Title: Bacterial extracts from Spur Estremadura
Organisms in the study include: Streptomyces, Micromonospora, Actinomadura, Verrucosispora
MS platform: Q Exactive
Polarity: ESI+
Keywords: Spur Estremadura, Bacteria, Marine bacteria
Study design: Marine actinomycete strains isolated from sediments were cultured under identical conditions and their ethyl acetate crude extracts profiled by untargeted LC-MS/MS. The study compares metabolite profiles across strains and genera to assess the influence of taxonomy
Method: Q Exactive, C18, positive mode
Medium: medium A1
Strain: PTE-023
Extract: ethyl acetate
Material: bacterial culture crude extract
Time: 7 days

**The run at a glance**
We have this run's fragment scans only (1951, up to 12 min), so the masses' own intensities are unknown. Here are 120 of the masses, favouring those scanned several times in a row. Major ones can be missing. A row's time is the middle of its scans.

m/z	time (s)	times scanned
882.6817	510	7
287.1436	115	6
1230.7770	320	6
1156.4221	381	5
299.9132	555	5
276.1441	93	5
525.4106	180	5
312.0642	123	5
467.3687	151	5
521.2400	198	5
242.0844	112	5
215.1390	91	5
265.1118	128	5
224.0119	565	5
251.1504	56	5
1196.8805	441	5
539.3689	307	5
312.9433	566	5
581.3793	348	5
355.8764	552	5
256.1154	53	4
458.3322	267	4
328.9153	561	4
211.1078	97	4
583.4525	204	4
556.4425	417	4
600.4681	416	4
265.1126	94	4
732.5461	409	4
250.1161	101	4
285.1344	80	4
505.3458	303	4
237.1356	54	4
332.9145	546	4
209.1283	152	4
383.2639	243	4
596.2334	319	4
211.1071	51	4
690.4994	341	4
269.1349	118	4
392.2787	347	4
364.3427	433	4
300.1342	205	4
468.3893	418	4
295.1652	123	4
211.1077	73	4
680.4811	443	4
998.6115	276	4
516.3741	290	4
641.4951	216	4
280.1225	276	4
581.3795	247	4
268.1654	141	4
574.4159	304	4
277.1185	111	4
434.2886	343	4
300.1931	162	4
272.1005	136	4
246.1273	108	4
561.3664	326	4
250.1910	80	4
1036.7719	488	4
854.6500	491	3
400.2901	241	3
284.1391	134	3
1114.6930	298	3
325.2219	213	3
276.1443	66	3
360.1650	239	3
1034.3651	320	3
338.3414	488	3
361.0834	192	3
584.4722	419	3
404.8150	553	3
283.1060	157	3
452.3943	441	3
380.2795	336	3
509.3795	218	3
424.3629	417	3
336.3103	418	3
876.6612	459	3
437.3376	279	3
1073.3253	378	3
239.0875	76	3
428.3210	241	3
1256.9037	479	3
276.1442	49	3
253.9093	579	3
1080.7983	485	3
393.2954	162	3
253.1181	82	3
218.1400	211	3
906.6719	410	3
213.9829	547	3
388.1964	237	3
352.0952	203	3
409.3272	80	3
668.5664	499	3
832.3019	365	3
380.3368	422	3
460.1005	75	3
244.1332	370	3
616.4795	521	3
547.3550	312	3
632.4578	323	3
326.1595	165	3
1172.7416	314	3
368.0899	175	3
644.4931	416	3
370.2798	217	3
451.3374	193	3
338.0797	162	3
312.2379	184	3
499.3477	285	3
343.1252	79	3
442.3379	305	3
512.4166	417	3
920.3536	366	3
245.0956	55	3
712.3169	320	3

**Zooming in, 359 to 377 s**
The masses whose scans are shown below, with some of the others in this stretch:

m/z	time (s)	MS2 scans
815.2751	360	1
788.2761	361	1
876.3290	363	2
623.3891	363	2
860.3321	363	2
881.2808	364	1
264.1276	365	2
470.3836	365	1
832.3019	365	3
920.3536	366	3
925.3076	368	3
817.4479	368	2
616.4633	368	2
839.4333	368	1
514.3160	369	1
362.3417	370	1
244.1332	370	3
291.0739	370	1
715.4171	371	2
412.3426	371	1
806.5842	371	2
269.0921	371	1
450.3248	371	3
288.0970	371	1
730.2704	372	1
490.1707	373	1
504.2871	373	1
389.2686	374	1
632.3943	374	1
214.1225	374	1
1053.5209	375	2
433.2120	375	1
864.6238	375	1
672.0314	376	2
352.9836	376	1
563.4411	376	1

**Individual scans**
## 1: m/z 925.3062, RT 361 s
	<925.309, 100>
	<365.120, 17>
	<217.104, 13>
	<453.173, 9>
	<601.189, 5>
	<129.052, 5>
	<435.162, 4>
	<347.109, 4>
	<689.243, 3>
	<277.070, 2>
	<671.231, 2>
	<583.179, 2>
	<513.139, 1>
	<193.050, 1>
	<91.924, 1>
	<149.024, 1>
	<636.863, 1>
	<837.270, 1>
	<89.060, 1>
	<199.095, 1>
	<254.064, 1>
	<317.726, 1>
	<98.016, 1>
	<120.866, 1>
Ion C44H54NaO20+, likely [M+Na]+ of C44H54O20; structure open.
Fragment ions:
- 925.309 C44H54NaO20+ (precursor)
- 453.173 C20H30NaO10+
- 365.120 C16H22NaO8+
- 347.109 C16H20NaO7+
- 217.104 C8H18NaO5+
- 199.095 C8H16NaO4+
- 193.050 C10H9O4+
- 149.024 C8H5O3+
- 129.052 C4H10NaO3+
- 89.060 C4H9O2+
Chance of each structure for C44H54O20 [M+Na]+:
- O=C(OCCOCCO)c1ccccc1C(=O)OCCOCCOC(=O)c1ccccc1C(=O)OCCOCCOC(=O)c1ccccc1C(=O)OCCOCCOCCOCCO (in silico) (0.22)
- other (0.78)

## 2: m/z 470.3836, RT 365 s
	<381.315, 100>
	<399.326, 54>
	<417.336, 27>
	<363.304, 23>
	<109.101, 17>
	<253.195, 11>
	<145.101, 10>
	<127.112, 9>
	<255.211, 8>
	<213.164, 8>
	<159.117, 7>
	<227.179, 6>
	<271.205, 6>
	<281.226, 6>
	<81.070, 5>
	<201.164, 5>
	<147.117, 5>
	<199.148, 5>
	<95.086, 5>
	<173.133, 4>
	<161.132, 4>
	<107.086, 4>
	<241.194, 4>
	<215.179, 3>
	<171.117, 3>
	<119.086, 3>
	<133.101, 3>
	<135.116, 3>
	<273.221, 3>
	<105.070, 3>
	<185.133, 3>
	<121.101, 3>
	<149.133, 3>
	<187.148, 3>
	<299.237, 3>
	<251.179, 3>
Ion C27H52NO5+, likely [M+NH4]+ of C27H48O5; structure open.
Fragment ions:
- 417.336 C27H45O3+ (loss of 2 H2O + NH3)
- 399.326 C27H43O2+
- 381.315 C27H41O+
- 255.211 C19H27+
- 253.195 C19H25+
- 227.179 C17H23+
- 213.164 C16H21+
- 201.164 C15H21+
- 199.148 C15H19+
- 173.133 C13H17+
- 161.132 C12H17+
- 159.117 C12H15+
- 147.117 C11H15+
- 145.101 C11H13+
- 127.112 C8H15O+
- 109.101 C8H13+
- 95.086 C7H11+
- 81.070 C6H9+
Chance of each structure for C27H48O5 [M+NH4]+:
- 5beta-Bufol, CC(CCCC(C)(O)CO)C1CCC2C3C(O)CC4CC(O)CCC4(C)C3CC(O)C12C (0.14)
- 5b-Cholestane-3a,7a,12a,24,25-pentol, CC(CCC(O)C(C)(C)O)C1CCC2C3C(O)CC4CC(O)CCC4(C)C3CC(O)C12C (0.08)
- 5b-Cholestane-3a,7a,12a,23R,25-pentol, CC(CC(O)CC(C)(C)O)C1CCC2C3C(O)CC4CC(O)CCC4(C)C3CC(O)C12C (0.05)
- 5beta-cholestane-3alpha,7alpha,12alpha,24,26-pentol, CC(CO)C(O)CCC(C)C1CCC2C3C(O)CC4CC(O)CCC4(C)C3CC(O)C12C (0.04)
- other (0.69)

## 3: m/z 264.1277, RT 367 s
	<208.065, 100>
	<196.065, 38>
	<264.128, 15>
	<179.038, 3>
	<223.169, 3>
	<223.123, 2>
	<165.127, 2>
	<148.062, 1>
Ion C12H18N5S+, likely [M+H]+ of C12H17N5S; structure open.
Fragment ions:
- 264.128 C12H18N5S+ (precursor)
- 208.065 C8H10N5S+ (loss of C4H8)
- 196.065 C7H10N5S+ (loss of C5H8)
Chance of each structure for C12H17N5S [M+H]+:
- CSc1nc(NCC=C(C)C)c2ncn(C)c2n1 (0.50)
- CSc1nc(NCC=C(C)C)c2c(ncn2C)n1 (0.09)
- CSc1nc(NCC=C(C)C)c2n[nH]c(C)c2n1 (0.03)
- other (0.38)

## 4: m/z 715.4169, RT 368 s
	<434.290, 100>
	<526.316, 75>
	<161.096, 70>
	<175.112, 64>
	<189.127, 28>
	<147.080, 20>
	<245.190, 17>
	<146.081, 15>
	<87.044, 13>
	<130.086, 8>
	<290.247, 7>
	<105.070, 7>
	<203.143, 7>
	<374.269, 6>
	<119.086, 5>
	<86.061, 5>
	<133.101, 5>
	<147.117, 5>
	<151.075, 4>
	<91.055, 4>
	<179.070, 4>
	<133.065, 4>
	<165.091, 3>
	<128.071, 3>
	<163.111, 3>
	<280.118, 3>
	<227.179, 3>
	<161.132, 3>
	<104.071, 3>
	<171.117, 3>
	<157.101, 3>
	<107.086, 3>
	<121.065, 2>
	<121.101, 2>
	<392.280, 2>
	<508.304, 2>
Small ions: 146.081 C6H12NO3+, 119.086 C9H11+, 105.070 C8H9+, 87.044 C4H7O2+. No confident formula. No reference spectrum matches.

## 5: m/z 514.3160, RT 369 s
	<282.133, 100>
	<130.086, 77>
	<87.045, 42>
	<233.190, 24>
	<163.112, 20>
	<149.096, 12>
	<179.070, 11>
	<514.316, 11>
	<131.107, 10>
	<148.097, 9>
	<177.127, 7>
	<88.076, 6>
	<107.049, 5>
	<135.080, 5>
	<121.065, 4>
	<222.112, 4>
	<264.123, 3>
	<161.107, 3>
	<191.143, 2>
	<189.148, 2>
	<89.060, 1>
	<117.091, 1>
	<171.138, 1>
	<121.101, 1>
Candidate ion formulas, none certain: C30H44NO6+, score 0.81. Assuming C30H44NO6+: assigned ions: 282.133 C14H20NO5+, 233.190 C16H25O+, 179.070 C10H11O3+, 177.127 C12H17O+, 163.112 C11H15O+, 149.096 C10H13O+, 148.097 C6H14NO3+, 135.080 C9H11O+, 131.107 C7H15O2+, 130.086 C6H12NO2+, 121.065 C8H9O+, 107.049 C7H7O+, 88.076 C4H10NO+, 87.045 C4H7O2+. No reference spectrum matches.

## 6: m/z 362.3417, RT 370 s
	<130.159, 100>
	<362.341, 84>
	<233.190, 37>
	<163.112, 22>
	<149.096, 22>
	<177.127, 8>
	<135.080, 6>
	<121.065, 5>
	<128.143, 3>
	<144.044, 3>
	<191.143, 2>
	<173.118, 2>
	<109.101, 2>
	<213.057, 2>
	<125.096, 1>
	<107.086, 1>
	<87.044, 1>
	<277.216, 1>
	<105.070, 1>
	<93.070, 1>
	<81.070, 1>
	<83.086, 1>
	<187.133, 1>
Ion C24H44NO+, likely [M+H]+ of C24H43NO; structure open.
Fragment ions:
- 362.341 C24H44NO+ (precursor)
- 233.190 C16H25O+
- 177.127 C12H17O+
- 163.112 C11H15O+
- 149.096 C10H13O+
- 135.080 C9H11O+
- 130.159 C8H20N+
- 121.065 C8H9O+

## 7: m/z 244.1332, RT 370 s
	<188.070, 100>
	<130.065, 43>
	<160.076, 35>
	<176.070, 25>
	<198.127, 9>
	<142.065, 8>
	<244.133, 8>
Ion formula C15H18NO2+; adduct and structure open. Likely class: Indoles and derivatives.
Fragment ions:
- 244.133 C15H18NO2+ (precursor)
- 198.127 C14H16N+ (loss of CH2O2)
- 188.070 C11H10NO2+ (loss of C4H8)
- 176.070 C10H10NO2+ (loss of C5H8)
- 160.076 C10H10NO+ (loss of C5H8O)
- 142.065 C10H8N+
- 130.065 C9H8N+

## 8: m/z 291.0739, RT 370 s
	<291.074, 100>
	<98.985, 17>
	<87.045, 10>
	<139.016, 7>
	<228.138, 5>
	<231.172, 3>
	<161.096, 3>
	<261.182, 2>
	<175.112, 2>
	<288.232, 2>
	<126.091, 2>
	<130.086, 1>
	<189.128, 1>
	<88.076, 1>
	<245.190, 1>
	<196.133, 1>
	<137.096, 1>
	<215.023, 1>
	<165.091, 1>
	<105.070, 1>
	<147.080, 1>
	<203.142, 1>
Ion C15H12N2NaO3+, likely [M+Na]+ of C15H12N2O3; structure open. This ion alone may not settle the call.
Fragment ions:
- 291.074 C15H12N2NaO3+ (precursor)
- 105.070 C8H9+
- 87.045 C4H7O2+

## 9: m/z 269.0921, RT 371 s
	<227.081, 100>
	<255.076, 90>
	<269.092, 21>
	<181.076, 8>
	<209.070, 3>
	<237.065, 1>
Comes out with scan 8, and together they fit one molecule, C15H12N2O3, as [M+Na]+ there and [M+H]+ here. That would make the ion C15H13N2O3+.
Fragment ions:
- 269.092 C15H13N2O3+ (precursor)
- 255.076 C14H11N2O3+ (loss of CH2)
- 227.081 C13H11N2O2+ (loss of C2H2O)
- 181.076 C12H9N2+ (loss of C3H4O3)
Chance of each structure for C15H12N2O3 [M+H]+:
- COC(=O)c1cc2c([nH]c3ccccc32)c(C(C)=O)n1 (0.25)
- COC(=O)c1cc2c([nH]c3ccccc32)c(C=CO)n1 (in silico) (0.05)
- COC(=O)c1nc(C=O)c2[nH]c3ccccc3c2c1C (0.05)
- other (0.65)

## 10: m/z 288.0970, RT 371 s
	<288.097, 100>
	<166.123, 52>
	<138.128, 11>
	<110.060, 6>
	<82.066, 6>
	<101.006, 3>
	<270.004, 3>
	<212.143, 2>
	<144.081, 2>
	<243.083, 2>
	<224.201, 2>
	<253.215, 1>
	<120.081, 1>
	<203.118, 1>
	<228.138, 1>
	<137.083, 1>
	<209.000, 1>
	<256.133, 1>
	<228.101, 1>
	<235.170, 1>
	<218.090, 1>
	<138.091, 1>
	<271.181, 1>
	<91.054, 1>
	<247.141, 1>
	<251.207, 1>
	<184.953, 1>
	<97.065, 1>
Small ions: 110.060 C6H8NO+, 82.066 C5H8N+. No confident formula. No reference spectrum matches.

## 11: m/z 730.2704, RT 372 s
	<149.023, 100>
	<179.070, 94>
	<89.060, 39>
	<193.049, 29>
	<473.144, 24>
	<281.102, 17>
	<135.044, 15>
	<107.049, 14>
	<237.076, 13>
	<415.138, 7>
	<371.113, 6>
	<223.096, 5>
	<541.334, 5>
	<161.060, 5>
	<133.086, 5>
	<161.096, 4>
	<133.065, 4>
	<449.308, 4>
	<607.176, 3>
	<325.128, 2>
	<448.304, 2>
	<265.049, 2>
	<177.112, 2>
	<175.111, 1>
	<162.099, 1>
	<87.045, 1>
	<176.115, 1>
Candidate ion formulas, none certain: C28H48N3O17S+, score 0.67; C36H44NO15+, score 0.28. Top candidate: [M+H]+ of C28H47N3O17S. Assuming C28H48N3O17S+: peaks explained: 473.144 C16H29N2O12S+, 415.138 C14H27N2O10S+, 281.102 C14H17O6+, 237.076 C12H13O5+, 223.096 C12H15O4+, 193.049 C10H9O4+, 179.070 C10H11O3+, 161.096 C11H13O+, 161.060 C10H9O2+, 149.023 C8H5O3+, 135.044 C8H7O2+, 133.086 C6H13O3+, 107.049 C7H7O+, 89.060 C4H9O2+. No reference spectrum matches.

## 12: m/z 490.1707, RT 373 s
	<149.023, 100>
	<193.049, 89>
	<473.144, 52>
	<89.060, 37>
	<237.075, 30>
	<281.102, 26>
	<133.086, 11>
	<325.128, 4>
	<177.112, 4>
Ion C24H28NO10+, likely [M+NH4]+ of C24H24O10; structure open.
Fragment ions:
- 473.144 C24H25O10+ (loss of NH3)
- 281.102 C14H17O6+
- 237.075 C12H13O5+
- 193.049 C10H9O4+
- 149.023 C8H5O3+
- 133.086 C6H13O3+
- 89.060 C4H9O2+

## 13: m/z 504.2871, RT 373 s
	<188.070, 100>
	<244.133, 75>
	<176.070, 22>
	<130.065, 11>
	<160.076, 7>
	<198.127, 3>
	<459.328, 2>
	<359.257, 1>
Small ions: 130.065 C9H8N+. Candidate ion formulas, none certain: C28H43NO5P+, score 0.37. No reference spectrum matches.

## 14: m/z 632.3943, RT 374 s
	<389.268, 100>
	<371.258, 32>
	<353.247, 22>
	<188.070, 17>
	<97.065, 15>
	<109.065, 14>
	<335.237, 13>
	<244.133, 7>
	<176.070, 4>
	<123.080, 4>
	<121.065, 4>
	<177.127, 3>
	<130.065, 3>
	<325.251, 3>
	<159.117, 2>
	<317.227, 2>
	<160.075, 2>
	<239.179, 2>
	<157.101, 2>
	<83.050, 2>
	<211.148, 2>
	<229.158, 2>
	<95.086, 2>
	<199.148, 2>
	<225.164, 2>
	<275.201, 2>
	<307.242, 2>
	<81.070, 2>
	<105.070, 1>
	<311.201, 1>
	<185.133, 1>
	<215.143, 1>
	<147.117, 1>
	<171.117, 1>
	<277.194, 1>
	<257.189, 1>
Small ions: 109.065 C7H9O+, 97.065 C6H9O+. Candidate ion formulas, none certain: C39H54NO6+, score 0.42. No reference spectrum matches.

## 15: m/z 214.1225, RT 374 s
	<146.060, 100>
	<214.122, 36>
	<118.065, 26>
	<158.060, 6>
Ion C14H16NO+, likely [M+H]+ of C14H15NO; structure open.
Fragment ions:
- 214.122 C14H16NO+ (precursor)
- 158.060 C10H8NO+ (loss of C4H8)
- 146.060 C9H8NO+ (loss of C5H8)
- 118.065 C8H8N+ (loss of C6H8O)

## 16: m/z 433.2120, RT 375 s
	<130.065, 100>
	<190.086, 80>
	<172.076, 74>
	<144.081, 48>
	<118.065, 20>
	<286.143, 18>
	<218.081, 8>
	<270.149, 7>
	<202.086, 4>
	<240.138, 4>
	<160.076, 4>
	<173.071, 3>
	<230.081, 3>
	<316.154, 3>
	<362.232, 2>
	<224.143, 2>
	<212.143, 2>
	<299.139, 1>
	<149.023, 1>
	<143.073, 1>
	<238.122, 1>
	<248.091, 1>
Candidate ion formulas, none certain: C26H29N2O4+, score 0.60; C18H33N4O6S+, score 0.10. Top candidate: [M+H]+ of C26H28N2O4. Assuming C26H29N2O4+: assigned product ions: 286.143 C17H20NO3+, 270.149 C17H20NO2+, 218.081 C12H12NO3+, 202.086 C12H12NO2+, 190.086 C11H12NO2+, 172.076 C11H10NO+, 144.081 C10H10N+, 130.065 C9H8N+, 118.065 C8H8N+. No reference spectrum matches.

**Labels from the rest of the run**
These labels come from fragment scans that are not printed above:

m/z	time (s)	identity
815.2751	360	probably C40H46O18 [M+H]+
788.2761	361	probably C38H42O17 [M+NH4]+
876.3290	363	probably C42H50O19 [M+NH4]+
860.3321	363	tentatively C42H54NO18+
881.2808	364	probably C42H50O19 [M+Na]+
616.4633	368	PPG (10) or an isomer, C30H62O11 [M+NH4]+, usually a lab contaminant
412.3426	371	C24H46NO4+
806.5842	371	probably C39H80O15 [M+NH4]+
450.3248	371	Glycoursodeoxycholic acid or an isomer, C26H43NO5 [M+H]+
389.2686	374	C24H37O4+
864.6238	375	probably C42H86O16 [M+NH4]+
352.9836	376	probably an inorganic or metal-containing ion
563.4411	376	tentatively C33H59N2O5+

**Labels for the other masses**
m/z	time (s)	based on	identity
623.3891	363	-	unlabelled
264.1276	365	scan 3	probably C12H17N5S [M+H]+
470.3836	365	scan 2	probably C27H48O5 [M+NH4]+
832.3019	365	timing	probably [M+NH4]+ of the molecule that gives 815.2751 (C40H46O18)
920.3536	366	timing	probably [M+NH4]+ of the molecule that gives 925.3076 (C44H54O20)
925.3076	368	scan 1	probably C44H54O20 [M+Na]+
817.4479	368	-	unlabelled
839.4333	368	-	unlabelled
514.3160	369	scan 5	unlabelled
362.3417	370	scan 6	probably C24H43NO [M+H]+
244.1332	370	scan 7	C15H18NO2+
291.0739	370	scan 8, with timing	probably [M+Na]+ of the molecule that gives 269.0921 (C15H12N2O3)
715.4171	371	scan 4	unlabelled
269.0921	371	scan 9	probably C15H12N2O3 [M+H]+
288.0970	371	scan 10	unlabelled
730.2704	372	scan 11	unlabelled
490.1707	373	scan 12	probably C24H24O10 [M+NH4]+
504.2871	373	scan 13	unlabelled
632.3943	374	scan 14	unlabelled
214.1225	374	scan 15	probably C14H15NO [M+H]+
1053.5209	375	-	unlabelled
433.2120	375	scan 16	unlabelled
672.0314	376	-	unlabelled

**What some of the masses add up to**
- At 360 s, 2 masses probably come from one molecule, C40H46O18: 815.2751 [M+H]+ and 832.3019 [M+NH4]+.
- At 368 s, 2 masses probably come from one molecule, C44H54O20: 925.3076 [M+Na]+ and 920.3536 [M+NH4]+.
- At 371 s, 2 masses probably come from one molecule, C15H12N2O3: 269.0921 [M+H]+ and 291.0739 [M+Na]+.